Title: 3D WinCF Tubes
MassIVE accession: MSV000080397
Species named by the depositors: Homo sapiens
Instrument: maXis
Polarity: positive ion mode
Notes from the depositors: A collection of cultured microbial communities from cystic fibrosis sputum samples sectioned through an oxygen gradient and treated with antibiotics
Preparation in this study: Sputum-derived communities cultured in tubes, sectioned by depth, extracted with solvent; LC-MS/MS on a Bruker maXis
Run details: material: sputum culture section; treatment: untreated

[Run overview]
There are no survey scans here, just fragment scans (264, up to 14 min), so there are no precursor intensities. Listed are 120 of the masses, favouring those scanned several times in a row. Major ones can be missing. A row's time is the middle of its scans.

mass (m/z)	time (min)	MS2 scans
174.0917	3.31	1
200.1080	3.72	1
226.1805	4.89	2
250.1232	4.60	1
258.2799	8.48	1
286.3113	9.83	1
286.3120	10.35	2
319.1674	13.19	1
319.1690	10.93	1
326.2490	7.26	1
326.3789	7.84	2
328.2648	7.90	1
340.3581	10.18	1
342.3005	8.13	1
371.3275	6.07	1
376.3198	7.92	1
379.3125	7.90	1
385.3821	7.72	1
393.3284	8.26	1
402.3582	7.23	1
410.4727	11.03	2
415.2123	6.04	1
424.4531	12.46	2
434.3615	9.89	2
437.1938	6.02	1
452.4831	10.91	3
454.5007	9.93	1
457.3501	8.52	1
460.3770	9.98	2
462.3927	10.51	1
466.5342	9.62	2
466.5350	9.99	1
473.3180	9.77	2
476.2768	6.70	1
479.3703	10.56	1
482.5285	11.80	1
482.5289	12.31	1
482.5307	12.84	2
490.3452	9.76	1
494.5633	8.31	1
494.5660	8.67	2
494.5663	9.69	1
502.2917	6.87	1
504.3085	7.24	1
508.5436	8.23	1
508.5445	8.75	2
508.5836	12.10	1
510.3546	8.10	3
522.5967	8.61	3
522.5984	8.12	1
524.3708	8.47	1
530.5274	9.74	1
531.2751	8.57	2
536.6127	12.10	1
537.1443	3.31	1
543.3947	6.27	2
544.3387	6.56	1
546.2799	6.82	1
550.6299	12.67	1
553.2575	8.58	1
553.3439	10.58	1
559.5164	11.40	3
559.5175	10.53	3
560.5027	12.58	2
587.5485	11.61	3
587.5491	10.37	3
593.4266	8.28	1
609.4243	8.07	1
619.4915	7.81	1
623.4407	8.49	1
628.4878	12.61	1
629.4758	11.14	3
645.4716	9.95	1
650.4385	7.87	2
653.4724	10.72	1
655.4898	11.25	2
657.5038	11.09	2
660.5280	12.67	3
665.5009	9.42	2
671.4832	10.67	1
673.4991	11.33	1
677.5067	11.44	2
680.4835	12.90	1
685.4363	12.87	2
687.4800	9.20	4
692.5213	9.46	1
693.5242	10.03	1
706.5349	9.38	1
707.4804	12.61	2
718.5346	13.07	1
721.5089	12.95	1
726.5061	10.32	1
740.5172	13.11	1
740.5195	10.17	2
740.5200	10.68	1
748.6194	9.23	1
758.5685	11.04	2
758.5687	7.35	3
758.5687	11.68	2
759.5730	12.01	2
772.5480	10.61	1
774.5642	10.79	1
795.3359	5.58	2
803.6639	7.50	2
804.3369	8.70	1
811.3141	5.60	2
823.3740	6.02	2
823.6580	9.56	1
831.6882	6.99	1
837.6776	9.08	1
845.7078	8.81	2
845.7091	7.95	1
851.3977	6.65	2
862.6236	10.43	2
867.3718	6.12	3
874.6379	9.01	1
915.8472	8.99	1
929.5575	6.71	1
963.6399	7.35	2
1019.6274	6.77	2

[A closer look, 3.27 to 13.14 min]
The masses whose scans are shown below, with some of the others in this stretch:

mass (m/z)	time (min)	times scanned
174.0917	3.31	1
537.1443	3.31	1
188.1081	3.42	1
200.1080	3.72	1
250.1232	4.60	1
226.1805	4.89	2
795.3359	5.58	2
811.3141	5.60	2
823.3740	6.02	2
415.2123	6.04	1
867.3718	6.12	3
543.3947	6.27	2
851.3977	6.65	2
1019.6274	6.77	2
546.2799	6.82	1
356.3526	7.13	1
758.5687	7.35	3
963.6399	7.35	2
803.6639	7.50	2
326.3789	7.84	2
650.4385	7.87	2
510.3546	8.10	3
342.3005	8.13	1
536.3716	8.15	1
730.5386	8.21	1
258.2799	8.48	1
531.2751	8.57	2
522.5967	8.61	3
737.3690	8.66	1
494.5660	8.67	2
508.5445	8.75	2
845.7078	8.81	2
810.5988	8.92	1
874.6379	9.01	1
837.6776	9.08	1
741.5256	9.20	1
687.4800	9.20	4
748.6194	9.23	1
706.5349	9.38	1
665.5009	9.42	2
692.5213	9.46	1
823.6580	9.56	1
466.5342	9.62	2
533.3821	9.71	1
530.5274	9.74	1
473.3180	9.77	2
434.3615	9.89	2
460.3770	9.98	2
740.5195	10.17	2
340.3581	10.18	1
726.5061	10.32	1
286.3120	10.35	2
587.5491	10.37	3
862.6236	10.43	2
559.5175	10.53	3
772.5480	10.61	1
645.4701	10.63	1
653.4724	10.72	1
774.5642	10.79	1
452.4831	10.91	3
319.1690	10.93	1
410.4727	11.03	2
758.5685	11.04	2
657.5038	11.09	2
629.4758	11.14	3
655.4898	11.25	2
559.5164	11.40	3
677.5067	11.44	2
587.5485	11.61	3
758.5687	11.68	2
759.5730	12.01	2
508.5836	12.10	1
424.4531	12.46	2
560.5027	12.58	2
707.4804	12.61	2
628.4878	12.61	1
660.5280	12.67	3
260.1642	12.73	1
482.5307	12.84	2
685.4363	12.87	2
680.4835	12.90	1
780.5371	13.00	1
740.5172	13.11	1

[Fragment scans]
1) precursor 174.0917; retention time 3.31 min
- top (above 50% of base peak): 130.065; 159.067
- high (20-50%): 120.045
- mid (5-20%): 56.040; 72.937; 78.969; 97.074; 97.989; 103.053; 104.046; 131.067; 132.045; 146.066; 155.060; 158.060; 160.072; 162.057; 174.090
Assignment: C11H12NO+; most likely C11H11NO as [M+H]+. No structure assigned.
Ranked candidates for C11H11NO [M+H]+: 8-Methoxy-2-methylquinoline, COc1cccc2ccc(C)nc12 0.11; 5,7-dimethylquinolin-6-ol, Cc1cc2ncccc2c(C)c1O 0.07; none of these 0.82
Annotated peaks: 103.053 = C8H7+ (C3H5NO lost); 120.045 = C7H6NO+ (C4H6 lost); 130.065 = C9H8N+ (C2H4O lost); 158.060 = C10H8NO+ (CH4 lost); 174.090 = C11H12NO+ (precursor)

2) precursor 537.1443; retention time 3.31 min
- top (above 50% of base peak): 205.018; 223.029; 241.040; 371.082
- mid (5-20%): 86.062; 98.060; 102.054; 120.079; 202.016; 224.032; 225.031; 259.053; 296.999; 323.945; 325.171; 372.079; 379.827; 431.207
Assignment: By mass alone: 102.054 C4H8NO2+.

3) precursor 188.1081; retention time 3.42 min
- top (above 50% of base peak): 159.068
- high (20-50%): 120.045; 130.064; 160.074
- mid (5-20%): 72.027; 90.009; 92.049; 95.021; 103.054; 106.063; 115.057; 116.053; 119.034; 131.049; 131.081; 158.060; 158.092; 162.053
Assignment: C12H14NO+; most likely C12H13NO as [M+H]+. No structure assigned.
Ranked candidates for C12H13NO [M+H]+: 2-propylquinolin-4-ol, CCCc1cc(=O)c2ccccc2[nH]1 0.18; none of these 0.82
Annotated peaks: 92.049 = C6H6N+ (C6H8O lost); 103.054 = C8H7+ (C4H7NO lost); 120.045 = C7H6NO+ (C5H8 lost); 130.064 = C9H8N+ (C3H6O lost); 131.049 = C9H7O+ (C3H7N lost); 158.060 = C10H8NO+ (C2H6 lost)

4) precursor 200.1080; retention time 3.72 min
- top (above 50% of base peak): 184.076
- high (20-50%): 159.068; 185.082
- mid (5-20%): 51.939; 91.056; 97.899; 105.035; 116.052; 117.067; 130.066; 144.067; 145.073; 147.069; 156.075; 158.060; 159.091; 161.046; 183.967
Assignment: Ranked ion formulas (unconfirmed): C13H14NO+, score 0.81. The first would be C13H13NO as [M+H]+. Assuming C13H14NO+: fragment formulas: 184.076 C12H10NO+, 158.060 C10H8NO+, 130.066 C9H8N+. Mass differences fit C3H6 to 158.060.

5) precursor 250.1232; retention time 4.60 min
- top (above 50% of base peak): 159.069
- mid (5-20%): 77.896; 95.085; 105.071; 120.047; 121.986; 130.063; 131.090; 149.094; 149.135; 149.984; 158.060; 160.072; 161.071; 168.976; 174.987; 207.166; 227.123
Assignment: Ion formula probably C17H16NO+. Much of the strong signal is not assigned to this ion.

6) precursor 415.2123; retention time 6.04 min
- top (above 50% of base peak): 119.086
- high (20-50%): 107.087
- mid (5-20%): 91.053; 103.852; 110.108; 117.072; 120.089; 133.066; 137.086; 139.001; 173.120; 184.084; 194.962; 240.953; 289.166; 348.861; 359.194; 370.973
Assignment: C24H31O6+; most likely C24H30O6 as [M+H]+. No structure assigned.
Annotated peaks: 91.053 = C7H7+; 119.086 = C9H11+; 289.166 = C14H25O6+ (C10H6 lost)

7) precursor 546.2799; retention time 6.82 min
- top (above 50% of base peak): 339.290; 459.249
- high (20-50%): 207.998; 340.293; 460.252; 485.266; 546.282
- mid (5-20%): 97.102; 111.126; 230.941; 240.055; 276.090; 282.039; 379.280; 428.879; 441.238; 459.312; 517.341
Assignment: Likely the lipid LPS 18:1 (C24H46NO9P, [M+Na]+).
Annotated peaks: 97.102 = C7H13+; 339.290 = C21H39O3+; 485.266 = C23H43NaO7P+ (CH3NO2 lost); 546.282 = C24H46NNaO9P+ (precursor)

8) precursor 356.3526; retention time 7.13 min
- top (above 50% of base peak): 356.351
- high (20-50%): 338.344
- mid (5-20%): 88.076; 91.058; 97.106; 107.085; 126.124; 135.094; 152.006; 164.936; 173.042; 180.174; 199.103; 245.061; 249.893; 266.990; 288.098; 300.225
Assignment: Ion formula probably C22H46NO2+.

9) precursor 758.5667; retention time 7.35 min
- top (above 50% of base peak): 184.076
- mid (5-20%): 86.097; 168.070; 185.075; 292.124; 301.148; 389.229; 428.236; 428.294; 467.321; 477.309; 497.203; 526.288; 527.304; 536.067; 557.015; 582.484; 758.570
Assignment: Likely the lipid PC 34:2 (C42H80NO8P, [M+H]+).
Annotated peaks: 86.097 = C5H12N+; 184.076 = C12H10NO+; 428.236 = C18H39NO8P+; 428.294 = C23H43NO4P+; 582.484 = C31H69NO6P+ (C11H12O2 lost); 758.570 = C42H81NO8P+ (precursor)

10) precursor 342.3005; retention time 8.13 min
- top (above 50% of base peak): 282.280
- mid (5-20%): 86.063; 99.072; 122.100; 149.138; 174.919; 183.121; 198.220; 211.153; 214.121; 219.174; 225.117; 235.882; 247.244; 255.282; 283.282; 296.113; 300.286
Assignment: The ion is C20H40NO3+. Much of the strong signal is not assigned to this ion.

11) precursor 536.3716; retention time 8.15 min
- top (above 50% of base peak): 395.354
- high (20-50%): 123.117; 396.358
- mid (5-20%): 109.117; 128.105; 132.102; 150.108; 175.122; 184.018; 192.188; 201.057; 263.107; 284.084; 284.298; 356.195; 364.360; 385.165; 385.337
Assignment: LPE 22:1, C27H54NO7P, [M+H]+; lysophosphatidylethanolamine by its class-specific fragments. Double-bond position and branching are not determined.
Annotated peaks: 123.117 = C9H15+; 128.105 = C7H14NO+; 132.102 = C6H14NO2+; 395.354 = C25H47O3+ (C2H8NO4P lost)

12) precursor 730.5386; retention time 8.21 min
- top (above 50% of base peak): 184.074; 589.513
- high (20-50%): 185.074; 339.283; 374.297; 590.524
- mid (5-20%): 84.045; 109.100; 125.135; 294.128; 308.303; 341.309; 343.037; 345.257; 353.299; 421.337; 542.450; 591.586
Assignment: Ion formula probably C40H77NO8P+. Likely class: Glycerophospholipids.
Annotated peaks: 84.045 = C4H6NO+; 109.100 = C8H13+; 345.257 = C26H33+; 589.513 = C38H69O4+ (C2H8NO4P lost); 590.524 = C34H73NO4P+ (C6H4O4 lost)

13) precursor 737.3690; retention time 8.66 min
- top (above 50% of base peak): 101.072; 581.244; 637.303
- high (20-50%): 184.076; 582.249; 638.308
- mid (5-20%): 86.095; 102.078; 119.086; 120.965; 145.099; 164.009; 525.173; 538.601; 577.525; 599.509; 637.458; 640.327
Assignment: By mass alone: 119.086 C9H11+, 101.072 C4H9N2O+, 86.095 C5H12N+.

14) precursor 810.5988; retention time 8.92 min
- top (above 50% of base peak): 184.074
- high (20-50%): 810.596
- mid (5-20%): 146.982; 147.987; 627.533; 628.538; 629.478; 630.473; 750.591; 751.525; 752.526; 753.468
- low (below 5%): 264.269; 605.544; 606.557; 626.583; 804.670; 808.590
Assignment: The ion is C44H86NNaO8P+. Likely class: Glycerophospholipids.
Annotated peaks: 146.982 = C2H5NaO4P+; 751.525 = C41H77NaO8P+ (C3H9N lost)

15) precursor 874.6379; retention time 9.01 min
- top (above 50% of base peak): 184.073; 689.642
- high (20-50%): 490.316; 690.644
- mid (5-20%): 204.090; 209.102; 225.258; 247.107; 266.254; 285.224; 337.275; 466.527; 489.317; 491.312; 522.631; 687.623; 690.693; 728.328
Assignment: Ion formula probably C51H89NO8P+.
Annotated peaks: 184.073 = C5H15NO4P+; 225.258 = C16H33+; 247.107 = C11H20O4P+; 337.275 = C21H37O3+; 491.312 = C25H48O7P+; 689.642 = C45H85O4+ (C6H4NO4P lost); 690.693 = C49H88N+ (C2HO8P lost)

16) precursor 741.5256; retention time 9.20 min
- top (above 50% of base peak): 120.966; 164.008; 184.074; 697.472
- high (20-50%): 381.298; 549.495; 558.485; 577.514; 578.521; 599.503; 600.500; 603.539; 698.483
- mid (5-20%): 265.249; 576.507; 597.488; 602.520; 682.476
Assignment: Ion formula probably C41H75NO8P+. The selected precursor is its M+1 isotope peak.

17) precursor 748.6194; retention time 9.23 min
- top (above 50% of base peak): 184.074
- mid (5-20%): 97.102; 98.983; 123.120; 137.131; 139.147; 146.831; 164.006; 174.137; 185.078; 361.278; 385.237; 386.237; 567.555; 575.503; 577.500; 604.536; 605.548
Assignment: Lipid: PC O-34:0 (C42H86NO7P, [M+H]+).
Annotated peaks: 97.102 = C7H13+; 98.983 = H4O4P+; 139.147 = C10H19+; 604.536 = C35H75NO4P+ (C7H12O3 lost); 605.548 = C39H73O4+

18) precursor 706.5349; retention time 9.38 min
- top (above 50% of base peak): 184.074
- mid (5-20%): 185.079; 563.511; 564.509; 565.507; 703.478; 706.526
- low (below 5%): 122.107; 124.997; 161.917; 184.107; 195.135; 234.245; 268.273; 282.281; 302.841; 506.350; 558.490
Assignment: Level 3: PC 30:0 | C38H76NO8P | [M+H]+.
Annotated peaks: 563.511 = C33H72O4P+ (C5H5NO4 lost); 564.509 = C32H71NO4P+ (C6H6O4 lost)

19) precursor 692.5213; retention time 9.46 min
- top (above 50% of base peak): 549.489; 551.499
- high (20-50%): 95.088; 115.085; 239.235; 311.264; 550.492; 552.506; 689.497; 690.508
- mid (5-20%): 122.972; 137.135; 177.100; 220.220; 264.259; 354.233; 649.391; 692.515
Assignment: phosphatidylethanolamine; PE 32:0; C37H74NO8P; [M+H]+. Only the total of carbons and double bonds is known.
Annotated peaks: 239.235 = C16H31O+; 549.489 = C35H65O4+; 551.499 = C35H67O4+ (C2H8NO4P lost)

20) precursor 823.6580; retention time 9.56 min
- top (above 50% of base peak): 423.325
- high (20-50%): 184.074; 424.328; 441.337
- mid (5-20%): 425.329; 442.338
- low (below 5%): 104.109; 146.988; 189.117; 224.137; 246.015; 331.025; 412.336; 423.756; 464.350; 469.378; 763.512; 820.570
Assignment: The ion is C54H88NaO4+. Likely class: Steroids and steroid derivatives.
Annotated peaks: 441.337 = C29H45O3+

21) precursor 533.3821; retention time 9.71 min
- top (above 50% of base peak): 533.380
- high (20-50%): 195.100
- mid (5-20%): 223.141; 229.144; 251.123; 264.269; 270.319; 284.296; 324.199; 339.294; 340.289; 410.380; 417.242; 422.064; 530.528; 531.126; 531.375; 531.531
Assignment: Unassigned.

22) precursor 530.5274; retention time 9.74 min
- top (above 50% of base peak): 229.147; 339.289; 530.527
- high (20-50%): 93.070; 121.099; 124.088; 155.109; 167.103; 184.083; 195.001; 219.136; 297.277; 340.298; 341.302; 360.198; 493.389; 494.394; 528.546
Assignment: Ion formula probably C34H69NNaO+. This ion alone may not settle the call. Much of the strong signal is not assigned to this ion.

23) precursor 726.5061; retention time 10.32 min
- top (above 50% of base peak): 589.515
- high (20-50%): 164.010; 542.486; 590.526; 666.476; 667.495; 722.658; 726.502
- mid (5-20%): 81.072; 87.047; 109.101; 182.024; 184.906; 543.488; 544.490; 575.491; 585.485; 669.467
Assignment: Mass differences fit C2H8NO4P to 585.485. By mass alone: 109.101 C8H13+.

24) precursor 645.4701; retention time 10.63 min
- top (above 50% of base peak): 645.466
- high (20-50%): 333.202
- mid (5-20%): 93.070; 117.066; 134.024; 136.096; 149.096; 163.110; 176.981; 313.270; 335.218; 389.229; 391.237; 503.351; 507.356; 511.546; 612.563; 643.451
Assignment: By mass alone: 136.096 C5H14NO3+, 93.070 C7H9+.

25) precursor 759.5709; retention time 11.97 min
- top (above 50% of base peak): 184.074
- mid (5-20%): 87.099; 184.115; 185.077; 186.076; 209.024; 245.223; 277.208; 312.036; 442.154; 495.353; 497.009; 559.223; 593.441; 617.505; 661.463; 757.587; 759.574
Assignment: Tentatively the lipid PC 34:2 (C42H80NO8P, [M+H]+). The selected precursor is its M+1 isotope peak.

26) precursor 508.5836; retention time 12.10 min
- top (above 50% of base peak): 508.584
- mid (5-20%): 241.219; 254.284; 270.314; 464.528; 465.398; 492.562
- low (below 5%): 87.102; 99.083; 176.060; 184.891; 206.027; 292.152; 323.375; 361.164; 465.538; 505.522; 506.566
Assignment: Ion formula probably C35H74N+. A better scan would help confirm this.

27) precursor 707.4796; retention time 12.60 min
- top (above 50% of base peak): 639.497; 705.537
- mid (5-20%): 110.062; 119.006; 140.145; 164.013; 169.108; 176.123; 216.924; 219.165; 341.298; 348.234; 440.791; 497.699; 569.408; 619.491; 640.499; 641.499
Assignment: Not annotated.

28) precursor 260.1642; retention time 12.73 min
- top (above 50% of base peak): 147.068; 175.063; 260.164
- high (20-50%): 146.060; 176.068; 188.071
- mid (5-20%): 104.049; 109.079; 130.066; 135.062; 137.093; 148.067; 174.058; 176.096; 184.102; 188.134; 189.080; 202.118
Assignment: [M+H]+ of C16H21NO2; probably 2-heptyl-3-hydroxy-4(1H)-Quinolone, CCCCCCCc1nc2ccccc2c(O)c1O or a near isomer. Likely class: Quinolines and derivatives.
Ranked candidates for C16H21NO2 [M+H]+: 2-heptyl-3-hydroxy-4(1H)-Quinolone, CCCCCCCc1nc2ccccc2c(O)c1O 0.43; none of these 0.57
Annotated peaks: 104.049 = C7H6N+ (C9H16O2 lost); 146.060 = C9H8NO+ (C7H14O lost); 188.071 = C11H10NO2+ (C5H12 lost); 260.164 = C16H22NO2+ (precursor)

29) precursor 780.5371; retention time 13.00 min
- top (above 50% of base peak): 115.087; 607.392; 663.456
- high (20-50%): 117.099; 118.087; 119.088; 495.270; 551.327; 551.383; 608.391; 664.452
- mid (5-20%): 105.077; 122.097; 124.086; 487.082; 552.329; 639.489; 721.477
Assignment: By mass alone: 122.097 C8H12N+, 118.087 C5H12NO2+, 115.087 C5H11N2O+.

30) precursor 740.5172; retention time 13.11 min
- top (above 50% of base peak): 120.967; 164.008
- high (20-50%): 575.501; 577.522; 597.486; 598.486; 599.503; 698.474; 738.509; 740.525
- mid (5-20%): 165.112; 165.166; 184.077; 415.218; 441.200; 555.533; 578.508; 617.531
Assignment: Ion formula probably C41H75NO8P+. A better scan would help confirm this.
Annotated peaks: 120.967 = C2H2O4P+; 165.112 = C7H17O4+; 441.200 = C22H34O7P+; 555.533 = C35H71O4+ (C6H4NO4P lost); 575.501 = C37H67O4+ (C4H8NO4P lost); 599.503 = C39H67O4+ (C2H8NO4P lost); 698.474 = C38H69NO8P+ (C3H6 lost); 740.525 = C41H75NO8P+ (precursor)

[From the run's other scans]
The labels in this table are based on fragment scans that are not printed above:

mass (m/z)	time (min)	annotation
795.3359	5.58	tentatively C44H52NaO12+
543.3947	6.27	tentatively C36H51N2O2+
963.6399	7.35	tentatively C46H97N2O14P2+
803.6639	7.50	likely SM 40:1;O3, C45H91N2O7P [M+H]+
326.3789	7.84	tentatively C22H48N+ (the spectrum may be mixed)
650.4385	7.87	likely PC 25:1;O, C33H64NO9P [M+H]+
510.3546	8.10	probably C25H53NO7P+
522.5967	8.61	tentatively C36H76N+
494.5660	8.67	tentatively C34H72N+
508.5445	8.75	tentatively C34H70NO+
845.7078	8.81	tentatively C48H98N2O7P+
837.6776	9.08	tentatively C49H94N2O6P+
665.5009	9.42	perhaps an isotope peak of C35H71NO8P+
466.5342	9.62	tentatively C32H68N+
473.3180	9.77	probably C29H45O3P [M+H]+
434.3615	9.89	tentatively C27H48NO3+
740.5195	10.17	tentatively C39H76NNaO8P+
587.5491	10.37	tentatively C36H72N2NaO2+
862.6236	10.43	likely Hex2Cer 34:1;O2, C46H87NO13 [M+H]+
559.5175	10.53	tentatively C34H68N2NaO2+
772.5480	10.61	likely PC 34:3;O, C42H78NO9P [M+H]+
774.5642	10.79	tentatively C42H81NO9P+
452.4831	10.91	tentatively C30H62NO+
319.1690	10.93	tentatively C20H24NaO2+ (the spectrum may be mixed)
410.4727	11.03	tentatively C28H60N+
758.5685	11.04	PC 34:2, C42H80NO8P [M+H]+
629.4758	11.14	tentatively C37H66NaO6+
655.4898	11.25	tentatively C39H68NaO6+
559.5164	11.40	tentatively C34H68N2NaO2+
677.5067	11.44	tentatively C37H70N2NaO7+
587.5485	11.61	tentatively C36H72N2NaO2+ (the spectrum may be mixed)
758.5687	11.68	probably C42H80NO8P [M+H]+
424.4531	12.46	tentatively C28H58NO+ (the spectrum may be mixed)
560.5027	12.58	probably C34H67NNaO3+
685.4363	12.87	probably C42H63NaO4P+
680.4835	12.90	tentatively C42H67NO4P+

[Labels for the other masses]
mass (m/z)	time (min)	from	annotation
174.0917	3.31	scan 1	probably C11H11NO [M+H]+
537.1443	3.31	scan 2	unlabelled
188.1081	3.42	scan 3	probably C12H13NO [M+H]+
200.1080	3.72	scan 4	unlabelled
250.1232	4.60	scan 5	tentatively C17H16NO+ (the spectrum may be mixed)
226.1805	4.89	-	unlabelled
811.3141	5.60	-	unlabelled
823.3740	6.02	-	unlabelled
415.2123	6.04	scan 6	probably C24H30O6 [M+H]+
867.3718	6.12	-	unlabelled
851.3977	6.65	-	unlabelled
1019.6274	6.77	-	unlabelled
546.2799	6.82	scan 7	likely LPS 18:1, C24H46NO9P [M+Na]+
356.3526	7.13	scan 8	tentatively C22H46NO2+
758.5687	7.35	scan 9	likely PC 34:2, C42H80NO8P [M+H]+
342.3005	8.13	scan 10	probably C20H40NO3+ (the spectrum may be mixed)
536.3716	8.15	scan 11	LPE 22:1, C27H54NO7P [M+H]+
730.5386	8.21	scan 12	tentatively C40H77NO8P+
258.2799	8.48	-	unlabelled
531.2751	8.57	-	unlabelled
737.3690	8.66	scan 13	unlabelled
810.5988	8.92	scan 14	C44H86NNaO8P+
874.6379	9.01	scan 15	tentatively C51H89NO8P+
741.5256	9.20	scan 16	perhaps an isotope peak of C41H75NO8P+
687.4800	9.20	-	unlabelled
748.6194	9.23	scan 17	PC O-34:0, C42H86NO7P [M+H]+
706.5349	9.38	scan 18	PC 30:0, C38H76NO8P [M+H]+
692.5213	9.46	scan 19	PE 32:0, C37H74NO8P [M+H]+
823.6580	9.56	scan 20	C54H88NaO4+
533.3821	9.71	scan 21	unlabelled
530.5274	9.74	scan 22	tentatively C34H69NNaO+ (the spectrum may be mixed)
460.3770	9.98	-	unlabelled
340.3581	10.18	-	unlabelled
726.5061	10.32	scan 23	unlabelled
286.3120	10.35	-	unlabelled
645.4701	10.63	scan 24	unlabelled
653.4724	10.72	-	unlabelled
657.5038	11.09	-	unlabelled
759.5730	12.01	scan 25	perhaps an isotope peak of C42H81NO8P+
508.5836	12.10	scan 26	tentatively C35H74N+
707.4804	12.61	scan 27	unlabelled
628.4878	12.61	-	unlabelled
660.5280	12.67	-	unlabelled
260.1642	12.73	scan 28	likely 2-heptyl-3-hydroxy-4(1H)-Quinolone or an isomer, C16H21NO2 [M+H]+
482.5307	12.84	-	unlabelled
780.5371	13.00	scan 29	unlabelled
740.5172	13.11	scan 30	tentatively C41H75NO8P+